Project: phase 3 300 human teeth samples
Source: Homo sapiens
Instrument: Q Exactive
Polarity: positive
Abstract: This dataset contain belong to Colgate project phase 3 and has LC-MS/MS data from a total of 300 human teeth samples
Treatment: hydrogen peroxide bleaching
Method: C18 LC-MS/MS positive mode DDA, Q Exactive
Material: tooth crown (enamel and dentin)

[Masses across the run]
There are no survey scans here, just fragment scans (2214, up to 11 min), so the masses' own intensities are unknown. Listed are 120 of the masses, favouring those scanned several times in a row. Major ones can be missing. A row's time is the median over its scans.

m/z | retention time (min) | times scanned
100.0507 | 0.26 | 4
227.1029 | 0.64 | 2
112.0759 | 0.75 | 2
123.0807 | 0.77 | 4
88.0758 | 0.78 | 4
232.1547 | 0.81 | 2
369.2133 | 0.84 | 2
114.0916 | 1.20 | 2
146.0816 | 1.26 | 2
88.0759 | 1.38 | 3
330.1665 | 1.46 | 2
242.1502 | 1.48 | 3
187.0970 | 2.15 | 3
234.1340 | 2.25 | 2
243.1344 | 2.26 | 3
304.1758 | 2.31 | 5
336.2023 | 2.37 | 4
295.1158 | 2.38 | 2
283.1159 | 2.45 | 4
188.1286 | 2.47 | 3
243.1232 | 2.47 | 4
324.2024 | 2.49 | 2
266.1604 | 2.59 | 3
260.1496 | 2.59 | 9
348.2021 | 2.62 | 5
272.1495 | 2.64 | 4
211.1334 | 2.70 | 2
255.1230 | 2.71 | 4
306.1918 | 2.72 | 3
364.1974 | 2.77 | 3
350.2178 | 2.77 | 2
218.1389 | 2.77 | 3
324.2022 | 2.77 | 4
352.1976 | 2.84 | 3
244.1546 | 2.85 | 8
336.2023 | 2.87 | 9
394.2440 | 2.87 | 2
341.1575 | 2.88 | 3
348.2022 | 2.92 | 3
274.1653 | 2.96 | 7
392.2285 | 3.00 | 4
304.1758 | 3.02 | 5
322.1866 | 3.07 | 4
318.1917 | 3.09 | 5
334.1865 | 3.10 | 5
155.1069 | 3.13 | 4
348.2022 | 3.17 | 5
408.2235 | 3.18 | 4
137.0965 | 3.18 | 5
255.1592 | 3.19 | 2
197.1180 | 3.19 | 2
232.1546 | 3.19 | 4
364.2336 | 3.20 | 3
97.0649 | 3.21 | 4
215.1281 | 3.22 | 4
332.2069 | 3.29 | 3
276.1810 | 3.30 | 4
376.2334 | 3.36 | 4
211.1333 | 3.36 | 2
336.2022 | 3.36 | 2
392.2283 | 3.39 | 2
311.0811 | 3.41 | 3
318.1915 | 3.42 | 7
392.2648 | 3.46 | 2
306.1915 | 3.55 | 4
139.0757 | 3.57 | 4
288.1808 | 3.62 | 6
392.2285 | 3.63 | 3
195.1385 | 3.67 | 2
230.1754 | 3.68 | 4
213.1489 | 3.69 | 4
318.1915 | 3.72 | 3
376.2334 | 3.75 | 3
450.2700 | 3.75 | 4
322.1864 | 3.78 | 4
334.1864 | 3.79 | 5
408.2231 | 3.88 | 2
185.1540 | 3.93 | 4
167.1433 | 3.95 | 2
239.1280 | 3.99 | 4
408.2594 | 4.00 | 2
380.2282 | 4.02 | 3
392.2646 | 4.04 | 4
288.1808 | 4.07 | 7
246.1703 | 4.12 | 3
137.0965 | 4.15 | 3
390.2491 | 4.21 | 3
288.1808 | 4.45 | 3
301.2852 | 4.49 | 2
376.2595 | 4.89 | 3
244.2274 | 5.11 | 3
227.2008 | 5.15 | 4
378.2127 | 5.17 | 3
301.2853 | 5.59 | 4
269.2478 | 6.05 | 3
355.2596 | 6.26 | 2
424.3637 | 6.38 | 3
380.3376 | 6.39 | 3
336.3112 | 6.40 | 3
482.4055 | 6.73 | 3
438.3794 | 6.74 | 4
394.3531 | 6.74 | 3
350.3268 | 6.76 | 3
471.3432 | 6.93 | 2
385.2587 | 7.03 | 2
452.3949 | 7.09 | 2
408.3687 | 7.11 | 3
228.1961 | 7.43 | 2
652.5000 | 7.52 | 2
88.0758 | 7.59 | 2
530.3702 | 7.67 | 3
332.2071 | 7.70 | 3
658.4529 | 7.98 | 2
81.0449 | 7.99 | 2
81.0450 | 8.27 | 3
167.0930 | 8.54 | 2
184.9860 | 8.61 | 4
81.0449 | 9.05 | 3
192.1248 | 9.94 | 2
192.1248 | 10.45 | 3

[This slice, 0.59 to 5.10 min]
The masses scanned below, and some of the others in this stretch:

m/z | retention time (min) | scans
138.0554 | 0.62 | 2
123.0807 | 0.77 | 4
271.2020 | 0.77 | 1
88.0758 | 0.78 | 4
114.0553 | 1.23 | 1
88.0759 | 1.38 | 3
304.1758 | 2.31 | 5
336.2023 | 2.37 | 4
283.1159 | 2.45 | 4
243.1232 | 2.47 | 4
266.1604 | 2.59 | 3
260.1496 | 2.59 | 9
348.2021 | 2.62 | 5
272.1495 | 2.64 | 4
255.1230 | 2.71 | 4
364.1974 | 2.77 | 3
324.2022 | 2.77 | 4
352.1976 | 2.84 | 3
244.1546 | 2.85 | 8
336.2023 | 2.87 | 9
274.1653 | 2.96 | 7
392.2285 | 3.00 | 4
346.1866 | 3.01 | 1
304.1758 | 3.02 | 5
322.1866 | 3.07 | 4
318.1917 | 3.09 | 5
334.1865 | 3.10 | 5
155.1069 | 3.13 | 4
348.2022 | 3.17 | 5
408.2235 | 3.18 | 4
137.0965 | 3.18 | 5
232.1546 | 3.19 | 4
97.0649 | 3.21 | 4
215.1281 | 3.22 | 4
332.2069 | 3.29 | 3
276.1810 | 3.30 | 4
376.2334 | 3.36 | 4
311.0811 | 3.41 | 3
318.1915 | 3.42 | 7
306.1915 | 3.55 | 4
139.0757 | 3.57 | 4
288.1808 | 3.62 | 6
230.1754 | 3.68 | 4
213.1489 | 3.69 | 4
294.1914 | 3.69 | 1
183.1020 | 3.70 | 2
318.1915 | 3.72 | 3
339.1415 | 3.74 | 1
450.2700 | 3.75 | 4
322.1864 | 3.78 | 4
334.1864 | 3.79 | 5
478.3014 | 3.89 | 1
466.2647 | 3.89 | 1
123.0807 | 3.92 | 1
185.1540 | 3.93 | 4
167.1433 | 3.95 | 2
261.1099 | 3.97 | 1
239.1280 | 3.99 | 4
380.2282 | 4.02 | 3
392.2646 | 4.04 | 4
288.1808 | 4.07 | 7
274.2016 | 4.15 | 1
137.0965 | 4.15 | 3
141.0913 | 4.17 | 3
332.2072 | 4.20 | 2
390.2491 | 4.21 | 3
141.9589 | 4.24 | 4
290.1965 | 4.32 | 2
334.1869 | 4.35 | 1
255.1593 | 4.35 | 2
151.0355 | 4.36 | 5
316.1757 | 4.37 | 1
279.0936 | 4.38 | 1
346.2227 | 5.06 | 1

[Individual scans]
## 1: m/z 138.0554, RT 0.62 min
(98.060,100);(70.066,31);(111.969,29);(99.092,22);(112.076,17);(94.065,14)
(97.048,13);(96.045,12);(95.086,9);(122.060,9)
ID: The ion is C7H8NO2+.
Peak formulas, by exact mass:
94.065 C6H8N+ (loss of CO2)
96.045 C5H6NO+ (loss of C2H2O)

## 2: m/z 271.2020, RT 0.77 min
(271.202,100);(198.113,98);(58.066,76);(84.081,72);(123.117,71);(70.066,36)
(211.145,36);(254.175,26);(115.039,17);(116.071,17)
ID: Likely formula C14H26N2O3 ([M+H]+, ion C14H27N2O3+).
Peak formulas, by exact mass:
58.066 C3H8N+
70.066 C4H8N+
84.081 C5H10N+ (loss of C9H17NO3)
115.039 C5H7O3+ (loss of C9H20N2)
116.071 C5H10NO2+ (loss of C9H17NO)
123.117 C9H15+ (loss of C5H12N2O3)
198.113 C10H16NO3+ (loss of C4H11N)
211.145 C11H19N2O2+ (loss of C3H8O)
254.175 C14H24NO3+ (loss of NH3)
271.202 C14H27N2O3+ (precursor)
Structure candidates for C14H26N2O3 [M+H]+, most likely first:
COC(=O)CCC(=O)NC1CC(C)(C)NC(C)(C)C1 0.19
CC1(C)CC(NC(=O)CCCC(=O)O)CC(C)(C)N1 0.13
other 0.68

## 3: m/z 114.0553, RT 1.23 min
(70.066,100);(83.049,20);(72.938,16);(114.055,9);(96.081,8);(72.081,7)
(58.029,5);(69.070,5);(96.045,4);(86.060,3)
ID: Likely formula C5H7NO2 ([M+H]+, ion C5H8NO2+).
Peak formulas, by exact mass:
58.029 C2H4NO+ (loss of C3H4O)
70.066 C4H8N+ (loss of CO2)
114.055 C5H8NO2+ (precursor)

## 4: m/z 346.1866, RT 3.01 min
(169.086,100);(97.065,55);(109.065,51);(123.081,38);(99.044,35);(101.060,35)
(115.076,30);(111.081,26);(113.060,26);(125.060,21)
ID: Likely formula C16H24O7 ([M+NH4]+, ion C16H28NO7+).
Peak formulas, by exact mass:
97.065 C6H9O+
99.044 C5H7O2+
101.060 C5H9O2+
109.065 C7H9O+
111.081 C7H11O+
113.060 C6H9O2+
115.076 C6H11O2+
125.060 C7H9O2+
169.086 C9H13O3+ (loss of C7H15NO4)

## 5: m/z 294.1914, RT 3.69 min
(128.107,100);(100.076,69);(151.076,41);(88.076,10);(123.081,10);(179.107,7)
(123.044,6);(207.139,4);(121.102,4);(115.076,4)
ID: The ion is C13H28NO6+. Another ion of the same compound would help confirm this.
Peak formulas, by exact mass:
88.076 C4H10NO+
100.076 C5H10NO+ (loss of C8H18O5)
115.076 C6H11O2+ (loss of C7H17NO4)
121.102 C9H13+
123.044 C7H7O2+
128.107 C7H14NO+ (loss of C6H14O5)
151.076 C9H11O2+
179.107 C11H15O2+

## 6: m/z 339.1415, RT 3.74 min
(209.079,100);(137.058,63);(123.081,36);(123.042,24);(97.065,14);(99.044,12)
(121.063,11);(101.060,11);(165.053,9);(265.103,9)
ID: Likely formula C15H24O7 ([M+Na]+, ion C15H24NaO7+).
Peak formulas, by exact mass:
97.065 C6H9O+
99.044 C5H7O2+
101.060 C5H9O2+
121.063 C6H10NaO+
123.042 C5H8NaO2+
137.058 C6H10NaO2+
165.053 C7H10NaO3+ (loss of C8H14O4)
209.079 C9H14NaO4+ (loss of C6H10O3)

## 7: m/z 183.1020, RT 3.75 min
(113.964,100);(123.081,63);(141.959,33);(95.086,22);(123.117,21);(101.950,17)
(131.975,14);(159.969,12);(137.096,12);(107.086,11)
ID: Likely formula C10H14O3 ([M+H]+, ion C10H15O3+). Some main peaks are unassigned, so the spectrum may be mixed.

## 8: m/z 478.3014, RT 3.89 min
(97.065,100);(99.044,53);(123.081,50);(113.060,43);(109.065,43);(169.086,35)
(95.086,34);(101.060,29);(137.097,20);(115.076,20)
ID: Likely formula C23H40O9 ([M+NH4]+, ion C23H44NO9+).
Peak formulas, by exact mass:
95.086 C7H11+
97.065 C6H9O+
99.044 C5H7O2+
101.060 C5H9O2+
109.065 C7H9O+
113.060 C6H9O2+
115.076 C6H11O2+
137.097 C9H13O+
169.086 C9H13O3+

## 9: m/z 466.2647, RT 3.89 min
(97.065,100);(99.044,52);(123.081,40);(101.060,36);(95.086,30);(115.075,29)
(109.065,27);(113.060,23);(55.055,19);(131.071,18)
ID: Likely formula C21H36O10 ([M+NH4]+, ion C21H40NO10+).
Peak formulas, by exact mass:
55.055 C4H7+
95.086 C7H11+
97.065 C6H9O+
99.044 C5H7O2+
101.060 C5H9O2+
109.065 C7H9O+
113.060 C6H9O2+
115.075 C6H11O2+
131.071 C6H11O3+

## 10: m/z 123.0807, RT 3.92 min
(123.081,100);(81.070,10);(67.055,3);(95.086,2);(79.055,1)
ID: Likely formula C8H10O ([M+H]+, ion C8H11O+).
Peak formulas, by exact mass:
67.055 C5H7+ (loss of C3H4O)
79.055 C6H7+ (loss of C2H4O)
81.070 C6H9+ (loss of C2H2O)
95.086 C7H11+ (loss of CO)
Structure candidates for C8H10O [M+H]+, most likely first:
2-Phenylethanol, OCCc1ccccc1 0.05
2-Methylbenzyl alcohol, Cc1ccccc1CO 0.04
2,6-Xylenol, Cc1cccc(C)c1O 0.04
1-Phenylethanol, CC(O)c1ccccc1 0.03
other 0.84

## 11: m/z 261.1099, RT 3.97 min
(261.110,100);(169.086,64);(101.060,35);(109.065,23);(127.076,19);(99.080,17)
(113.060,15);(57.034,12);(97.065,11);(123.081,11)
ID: Likely formula C13H18O4 ([M+Na]+, ion C13H18NaO4+). This scan alone may not settle the call.
Peak formulas, by exact mass:
57.034 C3H5O+
97.065 C6H9O+ (loss of C7H9NaO3)
99.080 C6H11O+ (loss of C7H7NaO3)
101.060 C5H9O2+ (loss of C8H9NaO2)
109.065 C7H9O+ (loss of C6H9NaO3)
113.060 C6H9O2+ (loss of C7H9NaO2)
127.076 C7H11O2+ (loss of C6H7NaO2)
169.086 C9H13O3+ (loss of C4H5NaO)
261.110 C13H18NaO4+ (precursor)

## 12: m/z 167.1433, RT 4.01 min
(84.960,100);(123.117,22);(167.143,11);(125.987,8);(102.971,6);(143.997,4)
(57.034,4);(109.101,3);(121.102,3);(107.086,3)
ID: The ion is C11H19O+. Some main peaks are unassigned, so the spectrum may be mixed.

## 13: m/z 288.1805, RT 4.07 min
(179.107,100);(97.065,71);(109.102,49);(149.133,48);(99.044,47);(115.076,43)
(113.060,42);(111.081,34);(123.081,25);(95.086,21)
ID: Ion formula probably C14H26NO5+.
Peak formulas, by exact mass:
95.086 C7H11+ (loss of C7H15NO5)
97.065 C6H9O+ (loss of C8H17NO4)
99.044 C5H7O2+ (loss of C9H19NO3)
109.102 C8H13+ (loss of C6H13NO5)
111.081 C7H11O+ (loss of C7H15NO4)
113.060 C6H9O2+ (loss of C8H17NO3)
115.076 C6H11O2+ (loss of C8H15NO3)
149.133 C11H17+ (loss of C3H9NO5)
179.107 C11H15O2+

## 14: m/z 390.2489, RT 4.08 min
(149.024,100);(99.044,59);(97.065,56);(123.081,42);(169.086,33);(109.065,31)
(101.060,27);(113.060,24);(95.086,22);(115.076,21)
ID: Ion formula probably C19H36NO7+.
Peak formulas, by exact mass:
95.086 C7H11+
97.065 C6H9O+
99.044 C5H7O2+
101.060 C5H9O2+
109.065 C7H9O+
113.060 C6H9O2+
115.076 C6H11O2+
149.024 C8H5O3+
169.086 C9H13O3+

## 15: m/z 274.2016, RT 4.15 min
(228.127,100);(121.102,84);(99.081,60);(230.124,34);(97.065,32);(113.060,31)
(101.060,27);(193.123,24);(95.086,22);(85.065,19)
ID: Likely formula C14H24O4 ([M+NH4]+, ion C14H28NO4+).
Peak formulas, by exact mass:
85.065 C5H9O+ (loss of C9H19NO3)
95.086 C7H11+ (loss of C7H17NO4)
97.065 C6H9O+ (loss of C8H19NO3)
99.081 C6H11O+ (loss of C8H17NO3)
101.060 C5H9O2+ (loss of C9H19NO2)
113.060 C6H9O2+ (loss of C8H19NO2)
121.102 C9H13+
193.123 C12H17O2+

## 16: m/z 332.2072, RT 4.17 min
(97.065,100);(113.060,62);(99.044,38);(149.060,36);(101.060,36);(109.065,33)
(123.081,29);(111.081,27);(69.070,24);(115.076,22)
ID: Likely formula C16H26O6 ([M+NH4]+, ion C16H30NO6+).
Peak formulas, by exact mass:
69.070 C5H9+
97.065 C6H9O+
99.044 C5H7O2+
101.060 C5H9O2+
109.065 C7H9O+
111.081 C7H11O+
113.060 C6H9O2+
115.076 C6H11O2+
149.060 C9H9O2+

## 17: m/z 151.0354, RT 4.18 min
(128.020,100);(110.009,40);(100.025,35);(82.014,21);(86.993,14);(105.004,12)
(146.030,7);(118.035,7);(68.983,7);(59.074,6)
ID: Likely magnesium adduct ion: MgC5H7N2O2+.

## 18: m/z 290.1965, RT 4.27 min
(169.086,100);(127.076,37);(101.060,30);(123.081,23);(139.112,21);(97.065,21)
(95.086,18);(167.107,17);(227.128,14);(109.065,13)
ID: Likely formula C14H24O5 ([M+NH4]+, ion C14H28NO5+).
Peak formulas, by exact mass:
95.086 C7H11+ (loss of C7H17NO5)
97.065 C6H9O+ (loss of C8H19NO4)
101.060 C5H9O2+ (loss of C9H19NO3)
109.065 C7H9O+
127.076 C7H11O2+ (loss of C7H17NO3)
139.112 C9H15O+ (loss of C5H13NO4)
227.128 C12H19O4+

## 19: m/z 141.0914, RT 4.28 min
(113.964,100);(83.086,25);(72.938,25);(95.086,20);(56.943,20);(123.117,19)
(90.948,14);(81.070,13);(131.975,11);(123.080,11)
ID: Likely formula C8H12O2 ([M+H]+, ion C8H13O2+). Some main peaks are unassigned, so the spectrum may be mixed.

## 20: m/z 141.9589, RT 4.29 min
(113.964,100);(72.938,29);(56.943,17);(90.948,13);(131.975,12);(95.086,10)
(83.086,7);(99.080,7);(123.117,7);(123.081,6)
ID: Likely iron adduct ion: FeC3H4NO2+.

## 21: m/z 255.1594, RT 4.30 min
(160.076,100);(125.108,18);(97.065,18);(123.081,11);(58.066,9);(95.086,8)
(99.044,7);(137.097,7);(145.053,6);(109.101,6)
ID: Likely formula C14H22O4 ([M+H]+, ion C14H23O4+). Some main peaks are unassigned, so the spectrum may be mixed.

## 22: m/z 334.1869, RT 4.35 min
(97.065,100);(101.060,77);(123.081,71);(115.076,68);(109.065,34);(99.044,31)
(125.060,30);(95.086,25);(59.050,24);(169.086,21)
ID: Likely formula C15H24O7 ([M+NH4]+, ion C15H28NO7+).
Peak formulas, by exact mass:
59.050 C3H7O+
95.086 C7H11+
97.065 C6H9O+
99.044 C5H7O2+
101.060 C5H9O2+
109.065 C7H9O+
115.076 C6H11O2+
125.060 C7H9O2+
169.086 C9H13O3+ (loss of C6H15NO4)

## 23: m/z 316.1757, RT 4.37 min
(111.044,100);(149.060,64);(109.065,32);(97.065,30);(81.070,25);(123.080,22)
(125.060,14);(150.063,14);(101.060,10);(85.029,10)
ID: Likely formula C15H22O6 ([M+NH4]+, ion C15H26NO6+).
Peak formulas, by exact mass:
81.070 C6H9+
85.029 C4H5O2+
97.065 C6H9O+
101.060 C5H9O2+
109.065 C7H9O+
111.044 C6H7O2+
125.060 C7H9O2+ (loss of C8H17NO4)
149.060 C9H9O2+

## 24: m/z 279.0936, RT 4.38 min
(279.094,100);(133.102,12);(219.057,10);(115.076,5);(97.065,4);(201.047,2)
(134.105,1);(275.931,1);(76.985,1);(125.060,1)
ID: The ion is C18H16OP+.

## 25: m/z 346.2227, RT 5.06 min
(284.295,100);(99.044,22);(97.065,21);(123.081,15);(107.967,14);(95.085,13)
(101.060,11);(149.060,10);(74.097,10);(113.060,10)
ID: Ion formula probably C17H32NO6+.

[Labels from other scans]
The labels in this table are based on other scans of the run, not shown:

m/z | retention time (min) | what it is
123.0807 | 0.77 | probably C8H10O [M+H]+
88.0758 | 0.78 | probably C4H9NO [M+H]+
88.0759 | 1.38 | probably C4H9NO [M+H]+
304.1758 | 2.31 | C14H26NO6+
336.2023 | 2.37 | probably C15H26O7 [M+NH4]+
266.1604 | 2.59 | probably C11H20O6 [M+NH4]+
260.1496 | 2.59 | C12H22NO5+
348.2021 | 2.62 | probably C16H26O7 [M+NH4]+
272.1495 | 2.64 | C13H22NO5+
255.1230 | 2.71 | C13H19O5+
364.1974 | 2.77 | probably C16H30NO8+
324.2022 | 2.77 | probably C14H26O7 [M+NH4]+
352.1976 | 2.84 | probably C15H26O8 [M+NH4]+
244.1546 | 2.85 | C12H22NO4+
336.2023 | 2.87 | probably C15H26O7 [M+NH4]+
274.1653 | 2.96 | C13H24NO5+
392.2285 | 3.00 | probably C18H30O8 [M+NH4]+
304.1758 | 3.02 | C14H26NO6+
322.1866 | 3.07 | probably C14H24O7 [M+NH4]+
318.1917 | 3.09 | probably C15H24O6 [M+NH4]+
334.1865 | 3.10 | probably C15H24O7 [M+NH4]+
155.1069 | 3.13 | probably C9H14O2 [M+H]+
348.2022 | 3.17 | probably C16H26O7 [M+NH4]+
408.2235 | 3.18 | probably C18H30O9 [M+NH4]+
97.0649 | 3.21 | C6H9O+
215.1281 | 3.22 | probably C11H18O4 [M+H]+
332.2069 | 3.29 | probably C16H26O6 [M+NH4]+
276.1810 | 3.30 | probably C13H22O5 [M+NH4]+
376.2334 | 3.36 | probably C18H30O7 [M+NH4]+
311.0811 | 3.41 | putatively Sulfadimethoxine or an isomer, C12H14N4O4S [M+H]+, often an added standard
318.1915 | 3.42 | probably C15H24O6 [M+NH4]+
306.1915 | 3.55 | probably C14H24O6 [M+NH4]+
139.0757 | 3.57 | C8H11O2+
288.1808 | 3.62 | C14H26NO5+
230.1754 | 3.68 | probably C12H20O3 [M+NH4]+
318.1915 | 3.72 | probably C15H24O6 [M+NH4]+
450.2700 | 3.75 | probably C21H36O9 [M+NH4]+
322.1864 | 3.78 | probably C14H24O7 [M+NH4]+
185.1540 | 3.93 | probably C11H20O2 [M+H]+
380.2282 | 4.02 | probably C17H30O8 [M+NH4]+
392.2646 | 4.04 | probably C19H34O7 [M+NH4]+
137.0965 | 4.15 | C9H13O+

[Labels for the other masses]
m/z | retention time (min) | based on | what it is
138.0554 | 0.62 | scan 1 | C7H8NO2+
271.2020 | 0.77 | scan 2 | probably C14H26N2O3 [M+H]+
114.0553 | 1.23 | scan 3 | probably C5H7NO2 [M+H]+
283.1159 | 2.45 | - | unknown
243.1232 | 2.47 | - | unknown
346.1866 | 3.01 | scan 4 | probably C16H24O7 [M+NH4]+
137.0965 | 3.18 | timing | probably [M+H-H2O]+ of the molecule that gives 155.1069 (C9H14O2)
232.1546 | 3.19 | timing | probably [M+NH4]+ of the molecule that gives 215.1281 (C11H18O4)
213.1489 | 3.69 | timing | probably [M+H]+ of the molecule that gives 230.1754 (C12H20O3)
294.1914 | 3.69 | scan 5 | probably C13H28NO6+
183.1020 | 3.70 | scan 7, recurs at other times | probably C10H14O3 [M+H]+ (the spectrum may be mixed) (perhaps background, or a peak's tail)
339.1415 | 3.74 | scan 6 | probably C15H24O7 [M+Na]+
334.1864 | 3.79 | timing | probably [M+NH4]+ of the molecule that gives 339.1415 (C15H24O7)
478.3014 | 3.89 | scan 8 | probably C23H40O9 [M+NH4]+
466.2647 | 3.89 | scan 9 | probably C21H36O10 [M+NH4]+
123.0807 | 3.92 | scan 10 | probably C8H10O [M+H]+
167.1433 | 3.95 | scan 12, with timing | probably [M+H-H2O]+ of the molecule that gives 185.1540 (C11H20O2)
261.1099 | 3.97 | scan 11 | probably C13H18O4 [M+Na]+
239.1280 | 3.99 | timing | probably [M+H]+ of the molecule that gives 261.1099 (C13H18O4)
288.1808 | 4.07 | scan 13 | tentatively C14H26NO5+
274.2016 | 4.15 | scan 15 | probably C14H24O4 [M+NH4]+
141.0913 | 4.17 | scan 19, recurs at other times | probably C8H12O2 [M+H]+ (the spectrum may be mixed) (perhaps background, or a peak's tail)
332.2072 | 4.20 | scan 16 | probably C16H26O6 [M+NH4]+
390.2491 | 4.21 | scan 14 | tentatively C19H36NO7+
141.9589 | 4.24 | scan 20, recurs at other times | probably an iron adduct ion (perhaps background, or a peak's tail)
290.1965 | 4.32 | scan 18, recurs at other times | probably C14H24O5 [M+NH4]+ (perhaps background, or a peak's tail)
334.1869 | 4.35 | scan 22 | probably C15H24O7 [M+NH4]+
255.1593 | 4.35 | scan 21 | probably C14H22O4 [M+H]+ (the spectrum may be mixed)
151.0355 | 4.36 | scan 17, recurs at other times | probably a magnesium adduct ion (perhaps background, or a peak's tail)
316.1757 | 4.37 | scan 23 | probably C15H22O6 [M+NH4]+
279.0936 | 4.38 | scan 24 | probably C18H16OP+
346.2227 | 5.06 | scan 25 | tentatively C17H32NO6+

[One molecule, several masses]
- At 3.13 min, 2 masses probably come from one molecule, C9H14O2: 155.1069 [M+H]+ and 137.0965 [M+H-H2O]+.
- At 3.22 min, 2 masses probably come from one molecule, C11H18O4: 215.1281 [M+H]+ and 232.1546 [M+NH4]+.
- At 3.68 min, 2 masses probably come from one molecule, C12H20O3: 230.1754 [M+NH4]+ and 213.1489 [M+H]+.
- At 3.74 min, 2 masses probably come from one molecule, C15H24O7: 339.1415 [M+Na]+ and 334.1864 [M+NH4]+.
- At 3.93 min, 2 masses probably come from one molecule, C11H20O2: 185.1540 [M+H]+ and 167.1433 [M+H-H2O]+.
- At 3.97 min, 2 masses probably come from one molecule, C13H18O4: 261.1099 [M+Na]+ and 239.1280 [M+H]+.